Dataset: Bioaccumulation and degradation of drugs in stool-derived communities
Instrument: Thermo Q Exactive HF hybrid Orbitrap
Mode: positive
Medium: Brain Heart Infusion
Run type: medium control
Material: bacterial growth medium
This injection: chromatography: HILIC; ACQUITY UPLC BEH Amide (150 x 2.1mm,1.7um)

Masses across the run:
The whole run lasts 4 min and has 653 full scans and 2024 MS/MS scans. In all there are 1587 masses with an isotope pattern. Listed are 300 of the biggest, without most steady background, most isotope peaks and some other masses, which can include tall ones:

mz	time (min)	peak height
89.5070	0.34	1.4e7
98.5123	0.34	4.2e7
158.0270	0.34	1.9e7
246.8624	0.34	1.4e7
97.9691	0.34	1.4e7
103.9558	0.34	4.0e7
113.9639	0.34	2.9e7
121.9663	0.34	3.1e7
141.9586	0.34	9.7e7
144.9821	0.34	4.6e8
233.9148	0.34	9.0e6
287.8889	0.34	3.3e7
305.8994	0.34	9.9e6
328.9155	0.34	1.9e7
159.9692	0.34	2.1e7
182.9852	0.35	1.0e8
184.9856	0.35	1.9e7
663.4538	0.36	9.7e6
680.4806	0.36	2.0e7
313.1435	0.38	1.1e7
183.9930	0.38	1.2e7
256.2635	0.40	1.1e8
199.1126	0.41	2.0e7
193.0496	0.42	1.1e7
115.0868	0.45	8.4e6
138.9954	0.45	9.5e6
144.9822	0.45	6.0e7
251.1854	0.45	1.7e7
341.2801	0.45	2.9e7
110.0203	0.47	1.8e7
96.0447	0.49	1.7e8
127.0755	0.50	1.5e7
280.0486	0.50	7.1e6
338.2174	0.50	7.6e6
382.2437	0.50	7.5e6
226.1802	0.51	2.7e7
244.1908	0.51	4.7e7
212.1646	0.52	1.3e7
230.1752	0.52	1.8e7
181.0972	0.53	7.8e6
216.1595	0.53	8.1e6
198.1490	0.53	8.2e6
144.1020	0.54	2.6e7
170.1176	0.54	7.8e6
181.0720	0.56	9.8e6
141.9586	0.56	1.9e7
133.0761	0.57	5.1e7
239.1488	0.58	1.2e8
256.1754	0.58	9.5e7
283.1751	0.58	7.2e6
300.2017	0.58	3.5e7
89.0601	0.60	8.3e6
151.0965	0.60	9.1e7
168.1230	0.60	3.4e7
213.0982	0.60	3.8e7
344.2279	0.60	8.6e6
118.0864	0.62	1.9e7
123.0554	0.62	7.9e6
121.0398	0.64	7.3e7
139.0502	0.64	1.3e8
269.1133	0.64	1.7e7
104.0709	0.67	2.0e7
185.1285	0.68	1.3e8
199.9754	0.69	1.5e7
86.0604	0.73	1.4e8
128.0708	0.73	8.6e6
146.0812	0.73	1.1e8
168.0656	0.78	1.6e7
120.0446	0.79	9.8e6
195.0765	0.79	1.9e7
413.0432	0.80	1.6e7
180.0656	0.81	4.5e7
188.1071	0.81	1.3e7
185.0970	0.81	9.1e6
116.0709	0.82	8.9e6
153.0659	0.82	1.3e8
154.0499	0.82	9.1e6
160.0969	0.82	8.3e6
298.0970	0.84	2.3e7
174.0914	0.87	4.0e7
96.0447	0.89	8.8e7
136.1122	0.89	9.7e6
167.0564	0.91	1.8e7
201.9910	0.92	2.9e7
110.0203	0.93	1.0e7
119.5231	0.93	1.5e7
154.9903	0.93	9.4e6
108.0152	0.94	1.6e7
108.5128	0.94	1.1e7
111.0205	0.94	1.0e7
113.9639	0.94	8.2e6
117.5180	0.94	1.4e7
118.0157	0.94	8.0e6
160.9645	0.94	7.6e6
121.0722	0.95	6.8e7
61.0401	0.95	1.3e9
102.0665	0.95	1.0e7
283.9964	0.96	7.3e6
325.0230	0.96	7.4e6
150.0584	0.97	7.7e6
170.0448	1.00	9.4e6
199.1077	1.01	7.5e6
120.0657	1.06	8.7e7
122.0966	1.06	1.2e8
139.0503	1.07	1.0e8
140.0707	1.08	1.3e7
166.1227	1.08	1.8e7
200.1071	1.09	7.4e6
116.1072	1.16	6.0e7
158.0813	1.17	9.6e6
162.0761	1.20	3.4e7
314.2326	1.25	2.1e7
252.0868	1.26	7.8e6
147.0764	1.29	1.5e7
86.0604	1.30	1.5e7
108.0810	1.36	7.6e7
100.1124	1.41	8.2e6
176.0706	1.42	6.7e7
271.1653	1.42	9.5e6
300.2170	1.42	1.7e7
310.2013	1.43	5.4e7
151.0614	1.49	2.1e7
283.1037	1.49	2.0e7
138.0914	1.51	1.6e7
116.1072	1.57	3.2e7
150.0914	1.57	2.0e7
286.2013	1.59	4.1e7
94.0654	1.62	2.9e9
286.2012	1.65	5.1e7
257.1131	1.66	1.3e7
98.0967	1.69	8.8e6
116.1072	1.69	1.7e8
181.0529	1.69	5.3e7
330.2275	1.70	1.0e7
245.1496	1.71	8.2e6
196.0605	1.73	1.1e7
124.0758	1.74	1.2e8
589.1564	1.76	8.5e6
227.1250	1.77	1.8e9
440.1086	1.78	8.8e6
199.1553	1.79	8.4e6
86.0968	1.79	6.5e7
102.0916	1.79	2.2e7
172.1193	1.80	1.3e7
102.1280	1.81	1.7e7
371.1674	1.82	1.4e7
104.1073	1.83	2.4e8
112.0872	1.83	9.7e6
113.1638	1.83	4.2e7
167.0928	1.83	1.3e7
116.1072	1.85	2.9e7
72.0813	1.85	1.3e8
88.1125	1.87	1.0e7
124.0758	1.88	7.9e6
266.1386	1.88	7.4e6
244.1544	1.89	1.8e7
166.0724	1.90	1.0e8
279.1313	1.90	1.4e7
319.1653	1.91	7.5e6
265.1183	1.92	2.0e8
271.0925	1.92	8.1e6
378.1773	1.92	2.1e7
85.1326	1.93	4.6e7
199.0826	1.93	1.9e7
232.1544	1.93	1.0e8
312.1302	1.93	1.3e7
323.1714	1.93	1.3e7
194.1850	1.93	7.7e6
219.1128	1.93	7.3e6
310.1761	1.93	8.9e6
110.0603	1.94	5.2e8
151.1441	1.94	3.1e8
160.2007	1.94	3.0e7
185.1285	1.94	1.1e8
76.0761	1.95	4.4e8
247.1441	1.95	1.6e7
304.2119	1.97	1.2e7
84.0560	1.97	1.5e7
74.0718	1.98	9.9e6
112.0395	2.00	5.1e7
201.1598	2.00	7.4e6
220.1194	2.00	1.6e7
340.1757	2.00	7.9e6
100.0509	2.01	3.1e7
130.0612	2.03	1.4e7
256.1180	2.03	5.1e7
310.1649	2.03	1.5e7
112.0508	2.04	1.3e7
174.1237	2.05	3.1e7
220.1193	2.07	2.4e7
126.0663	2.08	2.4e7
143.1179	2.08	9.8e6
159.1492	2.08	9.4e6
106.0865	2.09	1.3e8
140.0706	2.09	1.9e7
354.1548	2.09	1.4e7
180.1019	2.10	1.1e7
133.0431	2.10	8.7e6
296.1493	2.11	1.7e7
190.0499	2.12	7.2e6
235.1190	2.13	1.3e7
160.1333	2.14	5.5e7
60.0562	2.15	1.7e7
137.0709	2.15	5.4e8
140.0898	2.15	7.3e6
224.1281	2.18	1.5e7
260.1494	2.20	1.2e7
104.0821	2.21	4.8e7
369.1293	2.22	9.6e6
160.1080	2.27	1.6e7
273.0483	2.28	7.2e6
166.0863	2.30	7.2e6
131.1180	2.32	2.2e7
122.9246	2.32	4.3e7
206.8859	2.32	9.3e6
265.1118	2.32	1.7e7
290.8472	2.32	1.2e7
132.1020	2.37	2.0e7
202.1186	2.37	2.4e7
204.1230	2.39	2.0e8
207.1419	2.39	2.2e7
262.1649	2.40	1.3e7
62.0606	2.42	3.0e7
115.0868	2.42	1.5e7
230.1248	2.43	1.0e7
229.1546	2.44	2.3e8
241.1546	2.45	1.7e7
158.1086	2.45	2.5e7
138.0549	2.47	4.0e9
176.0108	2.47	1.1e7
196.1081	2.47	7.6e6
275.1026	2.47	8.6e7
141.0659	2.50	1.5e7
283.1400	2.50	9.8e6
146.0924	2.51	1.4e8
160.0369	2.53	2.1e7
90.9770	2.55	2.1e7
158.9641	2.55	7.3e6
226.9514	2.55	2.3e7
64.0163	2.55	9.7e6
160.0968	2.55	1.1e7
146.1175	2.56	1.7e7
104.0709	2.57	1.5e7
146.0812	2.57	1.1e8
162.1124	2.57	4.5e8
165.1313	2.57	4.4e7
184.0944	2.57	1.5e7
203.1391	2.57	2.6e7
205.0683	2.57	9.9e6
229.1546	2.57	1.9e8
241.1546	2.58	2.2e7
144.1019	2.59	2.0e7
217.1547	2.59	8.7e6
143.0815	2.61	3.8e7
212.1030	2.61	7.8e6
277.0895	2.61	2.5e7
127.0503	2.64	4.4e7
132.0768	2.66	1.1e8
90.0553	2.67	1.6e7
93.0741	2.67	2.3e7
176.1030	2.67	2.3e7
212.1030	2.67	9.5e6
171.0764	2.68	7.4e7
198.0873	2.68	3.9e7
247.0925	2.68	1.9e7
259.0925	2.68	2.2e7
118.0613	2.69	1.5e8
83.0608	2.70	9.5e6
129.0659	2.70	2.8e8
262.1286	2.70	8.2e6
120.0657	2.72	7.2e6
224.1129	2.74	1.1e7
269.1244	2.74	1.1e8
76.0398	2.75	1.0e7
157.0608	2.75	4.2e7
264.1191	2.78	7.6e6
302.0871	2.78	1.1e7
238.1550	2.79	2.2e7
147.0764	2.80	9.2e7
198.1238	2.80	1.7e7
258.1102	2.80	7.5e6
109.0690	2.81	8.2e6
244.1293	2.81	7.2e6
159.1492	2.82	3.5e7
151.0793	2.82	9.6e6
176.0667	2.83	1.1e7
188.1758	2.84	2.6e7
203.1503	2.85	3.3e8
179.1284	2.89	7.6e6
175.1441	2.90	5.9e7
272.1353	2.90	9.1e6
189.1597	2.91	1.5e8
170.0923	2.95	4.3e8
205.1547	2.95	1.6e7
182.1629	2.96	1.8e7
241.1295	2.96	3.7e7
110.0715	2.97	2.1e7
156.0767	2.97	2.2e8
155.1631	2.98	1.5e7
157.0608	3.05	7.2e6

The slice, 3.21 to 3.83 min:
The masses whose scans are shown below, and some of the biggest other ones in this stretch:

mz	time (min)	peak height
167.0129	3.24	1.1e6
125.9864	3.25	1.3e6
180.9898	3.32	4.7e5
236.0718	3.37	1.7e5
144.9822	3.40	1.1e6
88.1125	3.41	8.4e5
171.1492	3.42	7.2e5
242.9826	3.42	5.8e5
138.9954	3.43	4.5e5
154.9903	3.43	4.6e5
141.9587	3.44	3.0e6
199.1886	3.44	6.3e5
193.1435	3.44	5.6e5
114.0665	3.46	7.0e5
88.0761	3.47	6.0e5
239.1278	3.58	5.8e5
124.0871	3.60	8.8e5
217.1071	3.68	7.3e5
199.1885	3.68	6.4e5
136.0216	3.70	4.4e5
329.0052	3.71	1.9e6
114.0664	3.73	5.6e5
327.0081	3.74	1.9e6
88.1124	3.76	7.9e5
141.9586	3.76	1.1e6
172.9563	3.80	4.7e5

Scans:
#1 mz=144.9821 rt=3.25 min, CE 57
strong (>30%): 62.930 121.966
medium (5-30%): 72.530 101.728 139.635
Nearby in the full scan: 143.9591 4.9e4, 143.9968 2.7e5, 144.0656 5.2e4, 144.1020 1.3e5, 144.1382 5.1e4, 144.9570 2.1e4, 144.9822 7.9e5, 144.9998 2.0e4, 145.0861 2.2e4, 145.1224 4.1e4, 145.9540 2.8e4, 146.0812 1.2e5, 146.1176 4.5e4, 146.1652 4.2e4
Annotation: Reads as inorganic or metal-containing ion. Estimated probability 0.80.

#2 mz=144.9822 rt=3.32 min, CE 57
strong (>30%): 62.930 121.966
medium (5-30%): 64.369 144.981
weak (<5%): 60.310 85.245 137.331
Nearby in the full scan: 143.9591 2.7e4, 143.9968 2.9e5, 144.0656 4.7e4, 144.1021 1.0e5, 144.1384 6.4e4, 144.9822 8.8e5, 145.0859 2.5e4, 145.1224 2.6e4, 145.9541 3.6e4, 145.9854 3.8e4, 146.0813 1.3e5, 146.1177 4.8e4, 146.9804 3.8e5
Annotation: Reads as inorganic or metal-containing ion. Estimated probability 0.80.

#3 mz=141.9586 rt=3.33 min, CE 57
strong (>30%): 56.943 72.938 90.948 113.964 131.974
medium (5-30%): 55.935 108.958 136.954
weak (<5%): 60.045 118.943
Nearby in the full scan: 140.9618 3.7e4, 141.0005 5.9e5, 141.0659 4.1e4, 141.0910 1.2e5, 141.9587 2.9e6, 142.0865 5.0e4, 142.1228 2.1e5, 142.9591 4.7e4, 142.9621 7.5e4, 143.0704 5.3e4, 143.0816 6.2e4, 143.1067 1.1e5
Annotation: Reads as inorganic or metal-containing ion. Estimated probability 0.80.

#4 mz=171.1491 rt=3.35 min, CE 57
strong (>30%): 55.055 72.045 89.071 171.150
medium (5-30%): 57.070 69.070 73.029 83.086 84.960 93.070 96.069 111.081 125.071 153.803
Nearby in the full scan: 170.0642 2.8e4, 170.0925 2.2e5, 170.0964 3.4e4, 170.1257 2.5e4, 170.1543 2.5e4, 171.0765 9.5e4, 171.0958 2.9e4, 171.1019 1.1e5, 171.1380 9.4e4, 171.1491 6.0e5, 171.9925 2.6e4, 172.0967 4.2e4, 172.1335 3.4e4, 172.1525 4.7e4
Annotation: C9H19N2O+; most likely C9H18N2O as [M+H]+. No structure assigned. Estimated probability 0.95.
Possible structures for C9H18N2O [M+H]+ (probability):
3-Cyclohexyl-1,1-dimethylurea, CN(C)C(=O)NC1CCCCC1 39%
none of these 61%
Annotated peaks:
171.150 C9H19N2O+ (precursor)
111.081 C7H11O+
93.070 C7H9+
89.071 C3H9N2O+
83.086 C6H11+
72.045 C3H6NO+
69.070 C5H9+
57.070 C4H9+
55.055 C4H7+

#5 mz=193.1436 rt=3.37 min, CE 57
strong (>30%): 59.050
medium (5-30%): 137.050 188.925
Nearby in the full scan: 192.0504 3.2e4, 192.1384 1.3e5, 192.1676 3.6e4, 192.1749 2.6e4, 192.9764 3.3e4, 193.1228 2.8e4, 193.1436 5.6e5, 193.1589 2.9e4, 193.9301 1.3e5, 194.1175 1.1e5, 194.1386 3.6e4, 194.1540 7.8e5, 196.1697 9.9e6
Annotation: The ion is C9H21O4+. Estimated probability 0.94.
Annotated peaks:
59.050 C3H7O+

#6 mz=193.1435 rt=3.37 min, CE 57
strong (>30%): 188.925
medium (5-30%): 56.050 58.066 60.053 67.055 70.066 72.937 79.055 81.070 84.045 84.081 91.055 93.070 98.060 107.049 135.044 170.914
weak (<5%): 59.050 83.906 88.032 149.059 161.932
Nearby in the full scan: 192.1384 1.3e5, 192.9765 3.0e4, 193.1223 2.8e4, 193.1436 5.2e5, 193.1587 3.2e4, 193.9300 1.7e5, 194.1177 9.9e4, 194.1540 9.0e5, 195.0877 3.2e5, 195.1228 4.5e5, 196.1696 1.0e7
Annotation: Fragments with one fitting formula: 84.081 C5H10N+, 70.066 C4H8N+, 58.066 C3H8N+, 56.050 C3H6N+.

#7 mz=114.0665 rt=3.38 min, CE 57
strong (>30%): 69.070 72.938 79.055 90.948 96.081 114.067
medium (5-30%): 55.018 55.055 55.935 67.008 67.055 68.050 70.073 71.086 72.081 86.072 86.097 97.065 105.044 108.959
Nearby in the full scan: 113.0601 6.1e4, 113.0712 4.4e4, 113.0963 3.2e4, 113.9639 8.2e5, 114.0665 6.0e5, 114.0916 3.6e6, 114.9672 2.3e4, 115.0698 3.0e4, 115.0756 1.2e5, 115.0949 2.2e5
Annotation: The ion is C4H8N3O+. The spectrum may be mixed.

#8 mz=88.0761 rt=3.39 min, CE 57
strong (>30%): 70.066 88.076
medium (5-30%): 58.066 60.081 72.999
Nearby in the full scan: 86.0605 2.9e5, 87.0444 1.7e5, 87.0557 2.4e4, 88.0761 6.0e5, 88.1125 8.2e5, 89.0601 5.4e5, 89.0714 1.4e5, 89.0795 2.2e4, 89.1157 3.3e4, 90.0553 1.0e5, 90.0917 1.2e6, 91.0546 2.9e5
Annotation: The ion is C4H10NO+. Estimated probability 0.96.
Possible structures for C4H9NO [M+H]+ (probability):
1-ethylaziridin-2-ol, CCN1CC1O 18%
2-(methylamino)prop-2-en-1-ol, C=C(CO)NC 11%
3-aminobut-3-en-2-ol, C=C(N)C(C)O 10%
2-(1-Aziridinyl)ethanol, OCCN1CC1 6%
none of these 55%
Annotated peaks:
88.076 C4H10NO+ (precursor)
70.066 C4H8N+
60.081 C3H10N+
58.066 C3H8N+

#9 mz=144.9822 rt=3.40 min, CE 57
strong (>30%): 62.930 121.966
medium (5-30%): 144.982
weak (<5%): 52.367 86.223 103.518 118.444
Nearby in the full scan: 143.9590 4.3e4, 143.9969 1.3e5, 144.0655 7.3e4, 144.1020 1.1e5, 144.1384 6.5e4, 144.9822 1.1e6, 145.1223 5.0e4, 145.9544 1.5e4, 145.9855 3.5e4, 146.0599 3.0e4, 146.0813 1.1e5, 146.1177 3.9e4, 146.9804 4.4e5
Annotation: Reads as inorganic or metal-containing ion. Estimated probability 0.80.

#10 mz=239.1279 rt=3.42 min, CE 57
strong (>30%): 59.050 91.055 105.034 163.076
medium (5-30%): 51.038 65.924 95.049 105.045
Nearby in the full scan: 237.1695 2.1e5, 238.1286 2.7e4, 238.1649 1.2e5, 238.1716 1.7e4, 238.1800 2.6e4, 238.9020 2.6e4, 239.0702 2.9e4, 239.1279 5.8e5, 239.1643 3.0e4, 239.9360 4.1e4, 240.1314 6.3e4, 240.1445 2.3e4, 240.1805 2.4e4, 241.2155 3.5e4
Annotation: C13H19O4+; most likely C13H18O4 as [M+H]+. No structure assigned. Estimated probability 0.96.
Possible structures for C13H18O4 [M+H]+ (probability):
2-[2-(2-methoxyethoxy)ethoxy]-1-phenylethanone, COCCOCCOCC(=O)c1ccccc1 14%
1-(2-hydroxypropoxy)propan-2-yl benzoate, CC(O)COCC(C)OC(=O)c1ccccc1 9%
none of these 77%
Annotated peaks:
163.076 C10H11O2+
105.034 C7H5O+
95.049 C6H7O+
91.055 C7H7+
59.050 C3H7O+

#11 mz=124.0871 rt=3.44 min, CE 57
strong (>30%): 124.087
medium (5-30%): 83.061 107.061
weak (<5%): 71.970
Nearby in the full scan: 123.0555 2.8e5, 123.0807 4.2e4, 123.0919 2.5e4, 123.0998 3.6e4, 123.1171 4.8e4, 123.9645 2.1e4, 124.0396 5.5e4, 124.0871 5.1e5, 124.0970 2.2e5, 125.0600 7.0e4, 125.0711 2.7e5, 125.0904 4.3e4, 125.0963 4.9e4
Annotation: The ion is C6H10N3+. Estimated probability 1.00.
Annotated peaks:
124.087 C6H10N3+ (precursor)
107.061 C6H7N2+
83.061 C4H7N2+

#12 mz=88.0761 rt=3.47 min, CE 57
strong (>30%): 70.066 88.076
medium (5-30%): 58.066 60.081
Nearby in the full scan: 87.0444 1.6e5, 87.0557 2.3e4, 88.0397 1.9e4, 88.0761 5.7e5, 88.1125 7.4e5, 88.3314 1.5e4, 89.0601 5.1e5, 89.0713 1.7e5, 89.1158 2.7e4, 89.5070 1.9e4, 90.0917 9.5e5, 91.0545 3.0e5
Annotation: Best ion formula, uncertain: C4H10NO+. Estimated probability 0.90. The spectrum may be mixed.
Possible structures for C4H9NO [M+H]+ (probability):
1-ethylaziridin-2-ol, CCN1CC1O 23%
2-(1-Aziridinyl)ethanol, OCCN1CC1 8%
2-(methylamino)prop-2-en-1-ol, C=C(CO)NC 7%
N-methyl-N-prop-2-enylhydroxylamine, C=CCN(C)O 4%
none of these 58%
Annotated peaks:
88.076 C4H10NO+ (precursor)
70.066 C4H8N+
60.081 C3H10N+
58.066 C3H8N+

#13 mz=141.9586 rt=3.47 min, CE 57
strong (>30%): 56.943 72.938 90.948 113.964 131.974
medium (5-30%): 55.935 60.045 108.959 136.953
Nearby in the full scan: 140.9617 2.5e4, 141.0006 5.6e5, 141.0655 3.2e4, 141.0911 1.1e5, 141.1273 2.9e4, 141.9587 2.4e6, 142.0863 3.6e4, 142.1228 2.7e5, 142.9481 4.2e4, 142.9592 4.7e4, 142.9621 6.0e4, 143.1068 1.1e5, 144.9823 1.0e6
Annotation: Reads as inorganic or metal-containing ion. Estimated probability 0.80.

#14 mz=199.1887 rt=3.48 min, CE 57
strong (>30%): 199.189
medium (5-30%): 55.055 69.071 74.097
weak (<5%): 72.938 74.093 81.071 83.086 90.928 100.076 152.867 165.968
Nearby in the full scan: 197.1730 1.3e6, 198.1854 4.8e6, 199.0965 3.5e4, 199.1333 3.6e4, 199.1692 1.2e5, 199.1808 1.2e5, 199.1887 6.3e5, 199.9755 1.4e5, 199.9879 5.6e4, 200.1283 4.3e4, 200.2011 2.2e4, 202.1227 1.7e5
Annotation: Likely Azacyclotridecan-2-one, O=C1CCCCCCCCCCCN1 (C12H23NO, [M+H]+). What was isolated is the M+1 isotope of that ion. Estimated probability 0.70.

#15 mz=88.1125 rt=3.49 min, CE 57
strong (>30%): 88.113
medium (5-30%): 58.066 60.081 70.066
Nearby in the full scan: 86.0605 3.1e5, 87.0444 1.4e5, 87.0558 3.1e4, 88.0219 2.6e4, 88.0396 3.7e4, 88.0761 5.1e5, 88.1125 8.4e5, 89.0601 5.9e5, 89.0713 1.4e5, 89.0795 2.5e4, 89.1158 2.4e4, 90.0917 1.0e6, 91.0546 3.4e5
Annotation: C5H14N+; most likely C5H13N as [M+H]+. No structure assigned.

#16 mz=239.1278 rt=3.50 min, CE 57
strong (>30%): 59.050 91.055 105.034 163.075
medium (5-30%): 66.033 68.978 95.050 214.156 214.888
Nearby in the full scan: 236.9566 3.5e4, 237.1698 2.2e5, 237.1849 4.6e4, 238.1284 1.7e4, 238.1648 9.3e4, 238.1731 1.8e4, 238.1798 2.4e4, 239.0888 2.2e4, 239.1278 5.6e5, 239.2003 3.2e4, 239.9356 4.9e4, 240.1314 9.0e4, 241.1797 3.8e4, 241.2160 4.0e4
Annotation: C13H19O4+; most likely C13H18O4 as [M+H]+. No structure assigned. Estimated probability 0.95.
Possible structures for C13H18O4 [M+H]+ (probability):
2-[2-(2-methoxyethoxy)ethoxy]-1-phenylethanone, COCCOCCOCC(=O)c1ccccc1 14%
1-(2-hydroxypropoxy)propan-2-yl benzoate, CC(O)COCC(C)OC(=O)c1ccccc1 9%
none of these 77%
Annotated peaks:
163.075 C10H11O2+
105.034 C7H5O+
95.050 C6H7O+
91.055 C7H7+
59.050 C3H7O+

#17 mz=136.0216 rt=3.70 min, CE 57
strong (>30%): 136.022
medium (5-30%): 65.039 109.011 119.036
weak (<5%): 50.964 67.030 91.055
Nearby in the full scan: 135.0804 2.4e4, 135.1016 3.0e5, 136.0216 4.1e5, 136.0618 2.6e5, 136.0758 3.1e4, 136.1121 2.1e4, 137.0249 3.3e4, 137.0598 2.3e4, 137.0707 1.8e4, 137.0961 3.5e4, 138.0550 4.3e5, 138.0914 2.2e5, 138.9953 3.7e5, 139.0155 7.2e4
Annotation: The ion is C7H6NS+. Estimated probability 0.96.
Annotated peaks:
136.022 C7H6NS+ (precursor)
109.011 C6H5S+
65.039 C5H5+

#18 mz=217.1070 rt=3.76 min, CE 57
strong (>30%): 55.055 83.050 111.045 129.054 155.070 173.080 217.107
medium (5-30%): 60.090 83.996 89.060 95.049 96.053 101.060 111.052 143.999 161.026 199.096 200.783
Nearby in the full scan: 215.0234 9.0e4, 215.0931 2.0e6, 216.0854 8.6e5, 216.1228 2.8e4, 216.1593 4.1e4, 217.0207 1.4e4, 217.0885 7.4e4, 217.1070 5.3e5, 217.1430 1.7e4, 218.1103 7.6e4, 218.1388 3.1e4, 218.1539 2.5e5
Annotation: C10H17O5+; most likely C10H16O5 as [M+H]+. No structure assigned. Estimated probability 0.77.
Annotated peaks:
217.107 C10H17O5+ (precursor)
173.080 C8H13O4+
155.070 C8H11O3+
129.054 C6H9O3+
111.045 C6H7O2+
101.060 C5H9O2+
95.049 C6H7O+
89.060 C4H9O2+
83.050 C5H7O+
55.055 C4H7+

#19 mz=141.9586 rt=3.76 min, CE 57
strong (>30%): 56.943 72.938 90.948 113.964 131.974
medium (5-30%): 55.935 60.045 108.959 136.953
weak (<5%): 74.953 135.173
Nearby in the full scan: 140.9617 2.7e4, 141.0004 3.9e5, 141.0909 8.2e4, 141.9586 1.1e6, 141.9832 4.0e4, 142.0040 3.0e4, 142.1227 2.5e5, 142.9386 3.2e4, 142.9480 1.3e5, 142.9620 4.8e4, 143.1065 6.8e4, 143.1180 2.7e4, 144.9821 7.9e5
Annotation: Reads as inorganic or metal-containing ion. Estimated probability 0.80.

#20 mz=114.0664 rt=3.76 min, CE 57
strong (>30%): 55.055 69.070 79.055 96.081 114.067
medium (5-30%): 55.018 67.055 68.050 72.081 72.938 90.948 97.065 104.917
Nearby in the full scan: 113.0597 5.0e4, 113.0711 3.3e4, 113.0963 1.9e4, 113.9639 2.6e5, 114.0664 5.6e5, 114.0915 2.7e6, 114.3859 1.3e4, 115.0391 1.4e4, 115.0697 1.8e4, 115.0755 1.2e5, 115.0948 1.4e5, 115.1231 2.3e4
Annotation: The ion is C4H8N3O+. The spectrum may be mixed.

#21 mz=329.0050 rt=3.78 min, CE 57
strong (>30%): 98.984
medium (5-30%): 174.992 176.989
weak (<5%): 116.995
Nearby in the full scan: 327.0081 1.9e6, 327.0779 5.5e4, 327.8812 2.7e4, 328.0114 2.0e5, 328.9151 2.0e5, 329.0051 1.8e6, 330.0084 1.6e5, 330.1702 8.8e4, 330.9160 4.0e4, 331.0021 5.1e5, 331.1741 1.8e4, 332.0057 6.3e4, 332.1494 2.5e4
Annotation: Best ion formula, uncertain: C9H19Cl3O4P+. What was isolated is the M+2 isotope of that ion. Estimated probability 0.78.

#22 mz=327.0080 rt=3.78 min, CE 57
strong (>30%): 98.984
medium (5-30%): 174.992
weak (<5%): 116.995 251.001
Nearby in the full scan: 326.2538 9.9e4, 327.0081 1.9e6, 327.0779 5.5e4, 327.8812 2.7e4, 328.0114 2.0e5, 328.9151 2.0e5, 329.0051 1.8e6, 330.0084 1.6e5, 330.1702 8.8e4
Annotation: Best ion formula, uncertain: C9H19Cl3O4P+. Estimated probability 0.80.
Possible structures for C9H18Cl3O4P [M+H]+ (probability):
Tris(2-chloropropyl) phosphate, CC(Cl)COP(=O)(OCC(C)Cl)OCC(C)Cl 39%
Tris(1-chloro-2-propyl)phosphate, CC(CCl)OP(=O)(OC(C)CCl)OC(C)CCl 17%
bis(1-chloropropan-2-yl) 2-chloropropyl phosphate, CC(Cl)COP(=O)(OC(C)CCl)OC(C)CCl 6%
1-chloropropan-2-yl bis(2-chloropropyl) phosphate, CC(Cl)COP(=O)(OCC(C)Cl)OC(C)CCl 4%
Tris(3-chloropropyl) phosphate, O=P(OCCCCl)(OCCCCl)OCCCCl 4%
none of these 30%

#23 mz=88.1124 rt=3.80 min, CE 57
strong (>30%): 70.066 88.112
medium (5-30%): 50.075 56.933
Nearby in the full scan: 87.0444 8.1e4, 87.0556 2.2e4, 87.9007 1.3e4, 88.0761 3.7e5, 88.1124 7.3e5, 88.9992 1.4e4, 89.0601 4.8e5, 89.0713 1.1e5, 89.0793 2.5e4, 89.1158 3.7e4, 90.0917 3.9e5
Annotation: The ion is C5H14N+. A better scan would help confirm this.

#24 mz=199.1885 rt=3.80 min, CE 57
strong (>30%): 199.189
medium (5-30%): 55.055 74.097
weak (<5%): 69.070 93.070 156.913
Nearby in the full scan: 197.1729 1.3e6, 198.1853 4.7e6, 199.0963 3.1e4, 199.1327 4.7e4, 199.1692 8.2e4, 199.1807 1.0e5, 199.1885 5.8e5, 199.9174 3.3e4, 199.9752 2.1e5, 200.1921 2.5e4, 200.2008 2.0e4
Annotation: Tentatively Azacyclotridecan-2-one, O=C1CCCCCCCCCCCN1 (C12H23NO, [M+H]+). What was isolated is the M+1 isotope of that ion. Estimated probability 0.53.

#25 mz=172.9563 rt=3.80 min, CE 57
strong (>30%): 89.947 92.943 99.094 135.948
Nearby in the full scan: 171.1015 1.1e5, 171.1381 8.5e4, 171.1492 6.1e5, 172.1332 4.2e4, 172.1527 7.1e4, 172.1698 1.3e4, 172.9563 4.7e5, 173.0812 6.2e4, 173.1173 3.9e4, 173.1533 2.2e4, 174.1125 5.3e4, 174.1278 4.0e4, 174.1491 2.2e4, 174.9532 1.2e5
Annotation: Reads as inorganic or metal-containing ion. Estimated probability 0.65.

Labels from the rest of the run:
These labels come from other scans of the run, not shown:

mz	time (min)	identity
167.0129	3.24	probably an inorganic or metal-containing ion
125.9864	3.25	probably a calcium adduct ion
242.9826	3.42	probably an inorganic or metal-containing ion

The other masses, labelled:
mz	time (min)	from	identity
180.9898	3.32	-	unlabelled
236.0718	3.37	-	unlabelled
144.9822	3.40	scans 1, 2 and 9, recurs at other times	probably an inorganic or metal-containing ion (perhaps background, or a peak's tail)
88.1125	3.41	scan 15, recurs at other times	probably C5H13N [M+H]+ (perhaps background, or a peak's tail)
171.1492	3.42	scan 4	probably C9H18N2O [M+H]+
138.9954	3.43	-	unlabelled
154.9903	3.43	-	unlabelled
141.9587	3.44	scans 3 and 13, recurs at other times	probably an inorganic or metal-containing ion (perhaps background, or a peak's tail)
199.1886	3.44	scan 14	perhaps an isotope peak of C12H24NO+
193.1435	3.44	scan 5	C9H21O4+
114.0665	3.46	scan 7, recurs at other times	probably C4H8N3O+ (the spectrum may be mixed) (perhaps background, or a peak's tail)
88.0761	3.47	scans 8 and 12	C4H10NO+
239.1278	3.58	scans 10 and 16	probably C13H18O4 [M+H]+
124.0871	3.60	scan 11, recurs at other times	C6H10N3+ (perhaps background, or a peak's tail)
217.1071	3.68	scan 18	probably C10H16O5 [M+H]+
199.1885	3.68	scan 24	perhaps an isotope peak of C12H24NO+
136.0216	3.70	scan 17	C7H6NS+
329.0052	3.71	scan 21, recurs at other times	perhaps an isotope peak of C9H19Cl3O4P+ (perhaps background, or a peak's tail)
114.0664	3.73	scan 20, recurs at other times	probably C4H8N3O+ (the spectrum may be mixed) (perhaps background, or a peak's tail)
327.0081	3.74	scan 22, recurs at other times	tentatively C9H19Cl3O4P+ (perhaps background, or a peak's tail)
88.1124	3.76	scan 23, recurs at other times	probably C5H14N+ (perhaps background, or a peak's tail)
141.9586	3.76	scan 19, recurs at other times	probably an inorganic or metal-containing ion (perhaps background, or a peak's tail)
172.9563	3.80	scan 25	probably an inorganic or metal-containing ion